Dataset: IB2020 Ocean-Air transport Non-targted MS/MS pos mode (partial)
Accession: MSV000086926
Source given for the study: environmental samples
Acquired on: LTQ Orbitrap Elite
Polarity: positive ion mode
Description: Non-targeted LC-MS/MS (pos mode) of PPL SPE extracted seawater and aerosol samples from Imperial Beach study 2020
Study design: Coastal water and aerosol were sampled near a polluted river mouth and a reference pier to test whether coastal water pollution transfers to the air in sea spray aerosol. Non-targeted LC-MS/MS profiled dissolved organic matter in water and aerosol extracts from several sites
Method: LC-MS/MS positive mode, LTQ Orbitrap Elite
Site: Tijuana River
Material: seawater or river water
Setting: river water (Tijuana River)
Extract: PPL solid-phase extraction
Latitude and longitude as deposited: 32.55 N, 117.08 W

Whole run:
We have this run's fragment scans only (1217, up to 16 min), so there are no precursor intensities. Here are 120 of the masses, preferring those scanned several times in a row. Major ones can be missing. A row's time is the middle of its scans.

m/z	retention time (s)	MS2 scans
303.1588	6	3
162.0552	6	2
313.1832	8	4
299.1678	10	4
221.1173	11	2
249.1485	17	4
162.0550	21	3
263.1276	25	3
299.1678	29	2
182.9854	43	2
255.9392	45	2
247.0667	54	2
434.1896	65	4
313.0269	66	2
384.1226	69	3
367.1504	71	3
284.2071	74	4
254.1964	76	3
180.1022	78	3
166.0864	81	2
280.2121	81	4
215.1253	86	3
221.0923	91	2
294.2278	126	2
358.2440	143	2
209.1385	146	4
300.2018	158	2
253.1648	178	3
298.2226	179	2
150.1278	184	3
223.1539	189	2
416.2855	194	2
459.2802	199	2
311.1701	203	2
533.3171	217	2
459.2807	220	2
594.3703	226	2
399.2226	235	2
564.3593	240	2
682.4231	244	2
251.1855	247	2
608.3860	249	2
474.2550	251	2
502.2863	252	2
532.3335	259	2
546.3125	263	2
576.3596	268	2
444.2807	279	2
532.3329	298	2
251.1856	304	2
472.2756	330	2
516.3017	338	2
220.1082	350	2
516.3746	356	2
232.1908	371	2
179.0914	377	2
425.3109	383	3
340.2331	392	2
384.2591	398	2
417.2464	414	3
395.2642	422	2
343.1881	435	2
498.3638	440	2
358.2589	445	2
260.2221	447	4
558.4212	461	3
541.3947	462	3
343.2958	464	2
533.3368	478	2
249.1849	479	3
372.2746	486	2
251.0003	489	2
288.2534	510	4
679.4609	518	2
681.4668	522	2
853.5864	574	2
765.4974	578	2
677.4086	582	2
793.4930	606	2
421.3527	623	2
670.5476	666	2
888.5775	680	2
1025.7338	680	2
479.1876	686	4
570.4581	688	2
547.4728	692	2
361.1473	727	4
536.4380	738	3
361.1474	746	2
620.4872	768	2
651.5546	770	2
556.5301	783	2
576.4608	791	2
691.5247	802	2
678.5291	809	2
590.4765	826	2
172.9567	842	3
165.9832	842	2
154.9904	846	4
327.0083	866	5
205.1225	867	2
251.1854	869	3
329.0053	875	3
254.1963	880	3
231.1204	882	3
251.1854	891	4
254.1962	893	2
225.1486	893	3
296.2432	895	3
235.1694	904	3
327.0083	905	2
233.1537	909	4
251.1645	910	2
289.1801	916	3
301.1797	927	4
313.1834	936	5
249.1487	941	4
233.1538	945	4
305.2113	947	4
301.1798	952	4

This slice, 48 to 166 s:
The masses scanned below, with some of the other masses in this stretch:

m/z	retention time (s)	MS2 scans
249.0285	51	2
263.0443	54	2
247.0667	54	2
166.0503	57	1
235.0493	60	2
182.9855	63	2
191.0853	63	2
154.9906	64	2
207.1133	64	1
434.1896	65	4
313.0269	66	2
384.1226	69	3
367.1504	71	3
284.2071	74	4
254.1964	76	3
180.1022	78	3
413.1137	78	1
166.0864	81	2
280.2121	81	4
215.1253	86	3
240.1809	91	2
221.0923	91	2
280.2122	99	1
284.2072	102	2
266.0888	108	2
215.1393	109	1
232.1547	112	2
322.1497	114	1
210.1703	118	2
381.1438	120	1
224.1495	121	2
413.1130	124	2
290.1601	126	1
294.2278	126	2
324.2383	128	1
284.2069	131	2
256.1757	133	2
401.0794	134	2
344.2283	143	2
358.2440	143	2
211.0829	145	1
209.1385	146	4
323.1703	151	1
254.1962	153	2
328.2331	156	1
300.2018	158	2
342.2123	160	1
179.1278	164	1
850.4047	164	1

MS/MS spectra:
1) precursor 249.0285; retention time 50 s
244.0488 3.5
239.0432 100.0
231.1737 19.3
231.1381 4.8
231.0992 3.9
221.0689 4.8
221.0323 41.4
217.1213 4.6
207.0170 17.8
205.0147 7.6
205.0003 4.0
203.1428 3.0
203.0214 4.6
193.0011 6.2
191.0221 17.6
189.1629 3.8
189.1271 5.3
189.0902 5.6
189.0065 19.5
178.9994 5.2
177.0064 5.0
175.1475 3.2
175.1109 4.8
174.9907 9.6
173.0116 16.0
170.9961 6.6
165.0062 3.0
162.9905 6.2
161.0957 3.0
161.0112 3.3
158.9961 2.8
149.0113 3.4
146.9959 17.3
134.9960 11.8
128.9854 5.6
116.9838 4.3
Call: Neutral losses: CO to 221.0323, C2H2O to 207.0170, C2H4O2 to 189.0065.

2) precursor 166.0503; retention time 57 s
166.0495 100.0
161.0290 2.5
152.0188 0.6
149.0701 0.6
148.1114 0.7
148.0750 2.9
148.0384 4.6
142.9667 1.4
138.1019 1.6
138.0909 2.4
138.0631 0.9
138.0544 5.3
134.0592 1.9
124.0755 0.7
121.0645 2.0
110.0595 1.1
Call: Ion formula probably C8H8NO3+.

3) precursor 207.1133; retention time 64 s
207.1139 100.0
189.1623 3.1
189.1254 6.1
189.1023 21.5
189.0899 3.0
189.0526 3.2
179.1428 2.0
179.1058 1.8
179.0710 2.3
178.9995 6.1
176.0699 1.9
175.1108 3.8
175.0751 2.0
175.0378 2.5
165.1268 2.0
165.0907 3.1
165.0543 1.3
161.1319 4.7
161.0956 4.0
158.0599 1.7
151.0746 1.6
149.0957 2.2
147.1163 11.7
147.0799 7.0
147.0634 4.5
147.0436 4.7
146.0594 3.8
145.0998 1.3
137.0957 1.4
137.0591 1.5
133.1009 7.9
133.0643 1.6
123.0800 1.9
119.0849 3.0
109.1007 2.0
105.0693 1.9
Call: Neutral losses: H2O to 189.1023. Formula candidates: C11H15N2O2+ 0.75. If C11H15N2O2+: fragments: 189.1023 C11H13N2O+, 176.0699 C10H10NO2+, 165.0907 C10H13O2+, 158.0599 C10H8NO+, 151.0746 C9H11O2+, 149.0957 C10H13O+, 147.0799 C10H11O+, 147.0436 C9H7O2+, 146.0594 C9H8NO+, 137.0957 C9H13O+, 137.0591 C8H9O2+, 133.1009 C10H13+, 133.0643 C9H9O+, 123.0800 C8H11O+, 119.0849 C9H11+, 109.1007 C8H13+, 105.0693 C8H9+.

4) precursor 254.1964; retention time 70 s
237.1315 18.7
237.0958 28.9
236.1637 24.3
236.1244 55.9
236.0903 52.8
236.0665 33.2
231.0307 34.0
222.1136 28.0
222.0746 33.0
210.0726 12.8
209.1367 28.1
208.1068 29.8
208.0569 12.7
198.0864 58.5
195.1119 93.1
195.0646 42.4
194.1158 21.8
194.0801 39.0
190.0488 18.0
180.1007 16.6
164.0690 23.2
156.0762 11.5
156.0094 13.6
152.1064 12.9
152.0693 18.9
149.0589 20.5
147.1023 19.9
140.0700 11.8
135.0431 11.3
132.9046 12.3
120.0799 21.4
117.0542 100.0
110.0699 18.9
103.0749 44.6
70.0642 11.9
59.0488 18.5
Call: Neutral losses: C2H7N to 209.1367.

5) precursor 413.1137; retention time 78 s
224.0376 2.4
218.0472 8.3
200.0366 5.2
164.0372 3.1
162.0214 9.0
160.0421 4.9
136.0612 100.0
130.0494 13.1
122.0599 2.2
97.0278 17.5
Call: By mass alone: 136.0612 C5H6N5+, 130.0494 C5H8NO3+, 97.0278 C5H5O2+.

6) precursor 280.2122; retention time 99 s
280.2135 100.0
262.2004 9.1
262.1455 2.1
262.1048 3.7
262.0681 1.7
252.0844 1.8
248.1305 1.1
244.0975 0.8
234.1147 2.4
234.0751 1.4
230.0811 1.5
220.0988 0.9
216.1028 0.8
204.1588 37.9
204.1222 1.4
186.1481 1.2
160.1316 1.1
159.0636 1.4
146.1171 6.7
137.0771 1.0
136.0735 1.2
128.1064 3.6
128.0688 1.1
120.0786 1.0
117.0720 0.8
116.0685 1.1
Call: Neutral losses: H2O to 262.2004. Formula candidates: C13H30NO5+ 0.87. If right, neutral C13H29NO5, [M+H]+. If C13H30NO5+: fragments: 262.2004 C13H28NO4+, 204.1588 C10H22NO3+, 146.1171 C7H16NO2+, 128.1064 C7H14NO+.

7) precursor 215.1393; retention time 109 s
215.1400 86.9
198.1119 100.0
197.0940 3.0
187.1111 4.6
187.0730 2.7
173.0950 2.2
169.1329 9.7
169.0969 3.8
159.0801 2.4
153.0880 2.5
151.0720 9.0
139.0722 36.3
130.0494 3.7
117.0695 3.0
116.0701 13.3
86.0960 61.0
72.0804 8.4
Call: Neutral losses: NH3 to 198.1119, C5H7NO3 to 86.0960. By mass alone: 169.1329 C9H17N2O+, 116.0701 C5H10NO2+, 86.0960 C5H12N+, 72.0804 C4H10N+.

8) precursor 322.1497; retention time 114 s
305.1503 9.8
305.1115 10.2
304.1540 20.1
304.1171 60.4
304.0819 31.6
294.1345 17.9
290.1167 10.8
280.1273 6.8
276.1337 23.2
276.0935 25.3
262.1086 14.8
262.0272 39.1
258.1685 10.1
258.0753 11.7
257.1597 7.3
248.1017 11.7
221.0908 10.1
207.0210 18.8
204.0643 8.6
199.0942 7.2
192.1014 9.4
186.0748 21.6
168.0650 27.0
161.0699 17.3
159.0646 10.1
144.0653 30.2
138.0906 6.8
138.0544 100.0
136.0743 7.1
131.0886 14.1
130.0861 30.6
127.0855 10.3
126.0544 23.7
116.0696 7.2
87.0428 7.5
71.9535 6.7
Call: Ion formula probably C13H24NO8+. A better scan would help confirm this.

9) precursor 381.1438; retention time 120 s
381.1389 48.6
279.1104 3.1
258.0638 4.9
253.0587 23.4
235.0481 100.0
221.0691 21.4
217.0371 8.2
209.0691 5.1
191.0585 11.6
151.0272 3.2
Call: Likely metal adduct ion. (p = 0.67)

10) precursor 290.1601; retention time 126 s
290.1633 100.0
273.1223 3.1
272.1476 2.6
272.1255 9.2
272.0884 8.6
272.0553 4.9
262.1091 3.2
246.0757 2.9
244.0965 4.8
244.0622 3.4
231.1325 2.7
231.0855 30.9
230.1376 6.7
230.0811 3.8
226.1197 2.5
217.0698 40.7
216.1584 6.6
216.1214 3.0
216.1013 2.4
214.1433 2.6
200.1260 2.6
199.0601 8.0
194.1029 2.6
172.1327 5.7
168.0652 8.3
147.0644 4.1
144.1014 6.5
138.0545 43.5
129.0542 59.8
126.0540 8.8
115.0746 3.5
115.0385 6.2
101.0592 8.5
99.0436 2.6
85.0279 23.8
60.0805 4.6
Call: Neutral losses: C3H9N to 231.0855, C2H4O2 to 230.1376, C2H2O3 to 216.1584, C6H10O4 to 144.1014. By mass alone: 172.1327 C9H18NO2+, 147.0644 C6H11O4+, 144.1014 C7H14NO2+, 129.0542 C6H9O3+, 126.0540 C6H8NO2+, 115.0746 C6H11O2+, 115.0385 C5H7O3+, 101.0592 C5H9O2+, 85.0279 C4H5O2+, 60.0805 C3H10N+.

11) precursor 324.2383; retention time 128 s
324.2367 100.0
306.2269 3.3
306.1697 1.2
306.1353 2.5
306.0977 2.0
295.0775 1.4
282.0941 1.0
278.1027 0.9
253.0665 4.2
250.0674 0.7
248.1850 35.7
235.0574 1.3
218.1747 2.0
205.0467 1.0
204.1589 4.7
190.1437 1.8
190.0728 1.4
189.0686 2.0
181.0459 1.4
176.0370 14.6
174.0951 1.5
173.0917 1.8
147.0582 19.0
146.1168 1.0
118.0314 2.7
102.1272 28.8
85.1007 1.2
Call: Ion formula probably C15H34NO6+. (p = 0.68).
Ranked candidates for C15H33NO6 [M+H]+:
  CC(O)COCCN(CCOCC(C)O)CCOCC(C)O 0.11
  other 0.89
Peak assignments:
  102.1272 C6H16N+
  190.1437 C9H20NO3+
  204.1589 C10H22NO3+
  218.1747 C11H24NO3+
  248.1850 C12H26NO4+ (C3H8O2 lost)
  306.2269 C15H32NO5+ (H2O lost)
  324.2367 C15H34NO6+ precursor

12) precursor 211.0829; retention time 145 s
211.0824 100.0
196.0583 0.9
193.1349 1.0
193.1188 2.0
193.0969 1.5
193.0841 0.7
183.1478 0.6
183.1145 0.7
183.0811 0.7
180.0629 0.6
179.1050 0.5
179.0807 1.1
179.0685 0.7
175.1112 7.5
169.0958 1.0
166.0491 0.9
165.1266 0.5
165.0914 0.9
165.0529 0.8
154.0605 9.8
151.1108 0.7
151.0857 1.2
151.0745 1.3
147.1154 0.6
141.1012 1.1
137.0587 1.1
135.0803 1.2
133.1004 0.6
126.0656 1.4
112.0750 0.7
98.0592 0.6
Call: C8H11N4O3+; most likely C8H10N4O3 as [M+H]+. No structure assigned.

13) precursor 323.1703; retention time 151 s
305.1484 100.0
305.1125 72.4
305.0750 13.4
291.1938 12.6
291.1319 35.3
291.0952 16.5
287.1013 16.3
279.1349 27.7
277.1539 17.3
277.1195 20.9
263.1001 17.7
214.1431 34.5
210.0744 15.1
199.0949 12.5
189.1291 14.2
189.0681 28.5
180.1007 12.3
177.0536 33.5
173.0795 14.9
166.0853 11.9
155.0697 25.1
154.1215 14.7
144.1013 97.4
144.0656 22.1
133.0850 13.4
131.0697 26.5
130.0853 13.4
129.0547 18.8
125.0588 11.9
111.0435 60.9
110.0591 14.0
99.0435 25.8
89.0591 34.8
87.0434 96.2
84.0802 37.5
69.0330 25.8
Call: By mass alone: 154.1215 C9H16NO+, 144.1013 C7H14NO2+, 133.0850 C6H13O3+, 131.0697 C6H11O3+, 130.0853 C6H12NO2+, 125.0588 C7H9O2+, 111.0435 C6H7O2+, 99.0435 C5H7O2+, 89.0591 C4H9O2+, 87.0434 C4H7O2+, 84.0802 C5H10N+, 69.0330 C4H5O+.

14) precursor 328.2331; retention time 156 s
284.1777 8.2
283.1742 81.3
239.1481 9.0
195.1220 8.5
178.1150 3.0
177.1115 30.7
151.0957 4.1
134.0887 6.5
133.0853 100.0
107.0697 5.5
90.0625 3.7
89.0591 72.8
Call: C14H34NO7+; most likely C14H30O7 as [M+NH4]+. No structure assigned. (p = 0.89). Class: Organooxygen compounds.
Ranked candidates for C14H30O7 [M+NH4]+:
  CCOCCOCCOCCOCCOCCOCCO 0.61
  other 0.39
Peak assignments:
  89.0591 C4H9O2+
  107.0697 C4H11O3+
  133.0853 C6H13O3+
  151.0957 C6H15O4+
  177.1115 C8H17O4+
  195.1220 C8H19O5+
  239.1481 C10H23O6+ (C4H11NO lost)
  283.1742 C12H27O7+ (C2H7N lost)

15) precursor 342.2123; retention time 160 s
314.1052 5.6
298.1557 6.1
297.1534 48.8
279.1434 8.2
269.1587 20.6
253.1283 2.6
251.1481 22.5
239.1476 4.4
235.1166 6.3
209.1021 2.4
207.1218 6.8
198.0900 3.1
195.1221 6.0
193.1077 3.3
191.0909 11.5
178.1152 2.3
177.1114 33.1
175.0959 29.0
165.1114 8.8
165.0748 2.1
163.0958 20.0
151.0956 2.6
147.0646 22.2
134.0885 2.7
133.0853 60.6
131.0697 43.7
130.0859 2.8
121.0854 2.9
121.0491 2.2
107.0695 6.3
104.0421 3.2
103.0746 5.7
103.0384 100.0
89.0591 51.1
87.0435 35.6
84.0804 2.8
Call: Tentatively CCOC(=O)COCCOCCOCCOCCOCCO or a related isomer (C14H28O8, [M+NH4]+). (p = 0.51).
Ranked candidates for C14H28O8 [M+NH4]+:
  CCOC(=O)COCCOCCOCCOCCOCCO 0.42
  other 0.58
Peak assignments:
  87.0435 C4H7O2+
  89.0591 C4H9O2+
  103.0384 C4H7O3+
  103.0746 C5H11O2+
  107.0695 C4H11O3+
  131.0697 C6H11O3+
  133.0853 C6H13O3+
  147.0646 C6H11O4+
  163.0958 C7H15O4+
  165.1114 C7H17O4+
  175.0959 C8H15O4+
  177.1114 C8H17O4+
  195.1221 C8H19O5+
  207.1218 C9H19O5+
  239.1476 C10H23O6+
  251.1481 C11H23O6+ (C3H9NO2 lost)
  269.1587 C11H25O7+ (C3H7NO lost)
  279.1434 C12H23O7+
  297.1534 C12H25O8+ (C2H7N lost)

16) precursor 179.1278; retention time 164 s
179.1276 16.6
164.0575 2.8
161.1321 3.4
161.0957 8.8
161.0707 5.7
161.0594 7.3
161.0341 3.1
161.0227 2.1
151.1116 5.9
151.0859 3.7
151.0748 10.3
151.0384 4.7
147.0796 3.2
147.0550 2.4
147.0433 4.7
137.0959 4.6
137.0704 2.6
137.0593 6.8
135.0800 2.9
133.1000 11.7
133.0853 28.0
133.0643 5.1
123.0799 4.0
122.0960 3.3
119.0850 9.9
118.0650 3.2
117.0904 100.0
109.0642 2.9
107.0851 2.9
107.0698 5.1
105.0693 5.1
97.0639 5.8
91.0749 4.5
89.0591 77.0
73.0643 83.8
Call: Tentatively 2-[2-(2-Ethoxyethoxy)ethoxy]ethanol, CCOCCOCCOCCO (C8H18O4, [M+H]+). (p = 0.62).
Ranked candidates for C8H18O4 [M+H]+:
  2-[2-(2-Ethoxyethoxy)ethoxy]ethanol, CCOCCOCCOCCO 0.62
  other 0.38
Peak assignments:
  73.0643 C4H9O+
  89.0591 C4H9O2+ (C4H10O2 lost)
  91.0749 C4H11O2+ (C4H8O2 lost)
  97.0639 C6H9O+
  107.0698 C4H11O3+ (C4H8O lost)
  117.0904 C6H13O2+ (C2H6O2 lost)
  133.0853 C6H13O3+ (C2H6O lost)
  179.1276 C8H19O4+ precursor

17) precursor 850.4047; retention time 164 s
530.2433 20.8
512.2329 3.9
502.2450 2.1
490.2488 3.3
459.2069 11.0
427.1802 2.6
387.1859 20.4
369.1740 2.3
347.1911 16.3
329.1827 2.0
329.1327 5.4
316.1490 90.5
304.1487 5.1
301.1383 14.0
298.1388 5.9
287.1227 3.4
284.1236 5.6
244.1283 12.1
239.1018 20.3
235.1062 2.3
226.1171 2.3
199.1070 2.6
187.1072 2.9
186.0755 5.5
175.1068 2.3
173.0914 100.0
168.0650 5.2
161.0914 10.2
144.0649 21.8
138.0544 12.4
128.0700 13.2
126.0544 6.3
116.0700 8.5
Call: C35H60N7O17+; most likely C35H59N7O17 as [M+H]+. No structure assigned. (p = 0.90). Class: Carboxylic acids and derivatives.
Peak assignments:
  116.0700 C5H10NO2+
  126.0544 C6H8NO2+
  128.0700 C6H10NO2+
  138.0544 C7H8NO2+
  144.0649 C6H10NO3+
  161.0914 C6H13N2O3+
  168.0650 C8H10NO3+
  173.0914 C7H13N2O3+
  186.0755 C8H12NO4+
  239.1018 C11H15N2O4+
  244.1283 C10H18N3O4+
  298.1388 C13H20N3O5+
  301.1383 C13H21N2O6+
  304.1487 C12H22N3O6+
  316.1490 C13H22N3O6+
  329.1327 C14H21N2O7+
  347.1911 C14H27N4O6+
  387.1859 C16H27N4O7+
  459.2069 C19H31N4O9+

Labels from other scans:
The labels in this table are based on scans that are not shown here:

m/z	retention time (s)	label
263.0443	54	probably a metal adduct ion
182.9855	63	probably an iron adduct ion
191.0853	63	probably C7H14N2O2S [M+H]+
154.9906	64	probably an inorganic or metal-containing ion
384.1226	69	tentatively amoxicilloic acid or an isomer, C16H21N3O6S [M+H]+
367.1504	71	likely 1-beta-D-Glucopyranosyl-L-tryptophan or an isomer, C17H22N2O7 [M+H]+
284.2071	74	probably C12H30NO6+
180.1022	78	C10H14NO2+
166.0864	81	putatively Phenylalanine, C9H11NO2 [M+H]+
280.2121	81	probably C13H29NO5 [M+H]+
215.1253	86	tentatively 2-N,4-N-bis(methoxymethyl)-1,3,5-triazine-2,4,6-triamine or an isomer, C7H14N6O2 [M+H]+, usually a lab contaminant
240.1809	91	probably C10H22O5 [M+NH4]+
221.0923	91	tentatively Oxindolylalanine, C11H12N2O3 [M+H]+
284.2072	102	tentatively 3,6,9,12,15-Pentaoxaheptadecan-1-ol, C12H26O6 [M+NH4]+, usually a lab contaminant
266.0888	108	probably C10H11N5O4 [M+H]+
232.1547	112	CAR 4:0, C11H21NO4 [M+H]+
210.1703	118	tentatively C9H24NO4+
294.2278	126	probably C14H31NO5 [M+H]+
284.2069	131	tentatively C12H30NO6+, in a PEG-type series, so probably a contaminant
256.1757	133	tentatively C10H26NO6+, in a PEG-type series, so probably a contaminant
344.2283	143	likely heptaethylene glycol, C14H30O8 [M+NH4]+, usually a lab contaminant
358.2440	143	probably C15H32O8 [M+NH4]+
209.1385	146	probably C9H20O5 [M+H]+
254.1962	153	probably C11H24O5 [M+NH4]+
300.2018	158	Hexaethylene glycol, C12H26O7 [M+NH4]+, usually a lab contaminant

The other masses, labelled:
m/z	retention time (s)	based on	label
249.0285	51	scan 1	not assigned
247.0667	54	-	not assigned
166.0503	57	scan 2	tentatively C8H8NO3+
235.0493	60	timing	probably [M+2Na-H]+ of the molecule that gives 191.0853 (C7H14N2O2S)
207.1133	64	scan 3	not assigned
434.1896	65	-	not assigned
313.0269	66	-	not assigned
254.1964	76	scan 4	not assigned
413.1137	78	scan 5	not assigned
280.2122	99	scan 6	not assigned
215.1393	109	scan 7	not assigned
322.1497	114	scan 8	tentatively C13H24NO8+
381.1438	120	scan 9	probably a metal adduct ion
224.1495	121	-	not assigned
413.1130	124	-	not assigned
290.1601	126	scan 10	not assigned
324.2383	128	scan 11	tentatively C15H34NO6+
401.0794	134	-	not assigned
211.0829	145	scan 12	probably C8H10N4O3 [M+H]+
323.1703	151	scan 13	not assigned
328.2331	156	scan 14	probably C14H30O7 [M+NH4]+, in a PEG-type series, so probably a contaminant
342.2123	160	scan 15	tentatively CCOC(=O)COCCOCCOCCOCCOCCO or an isomer, C14H28O8 [M+NH4]+, usually a lab contaminant
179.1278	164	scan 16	tentatively 2-[2-(2-Ethoxyethoxy)ethoxy]ethanol, C8H18O4 [M+H]+, usually a lab contaminant
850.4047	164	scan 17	probably C35H59N7O17 [M+H]+

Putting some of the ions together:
- At 63 s, 2 masses probably come from one molecule, C7H14N2O2S: 191.0853 [M+H]+ and 235.0493 [M+2Na-H]+.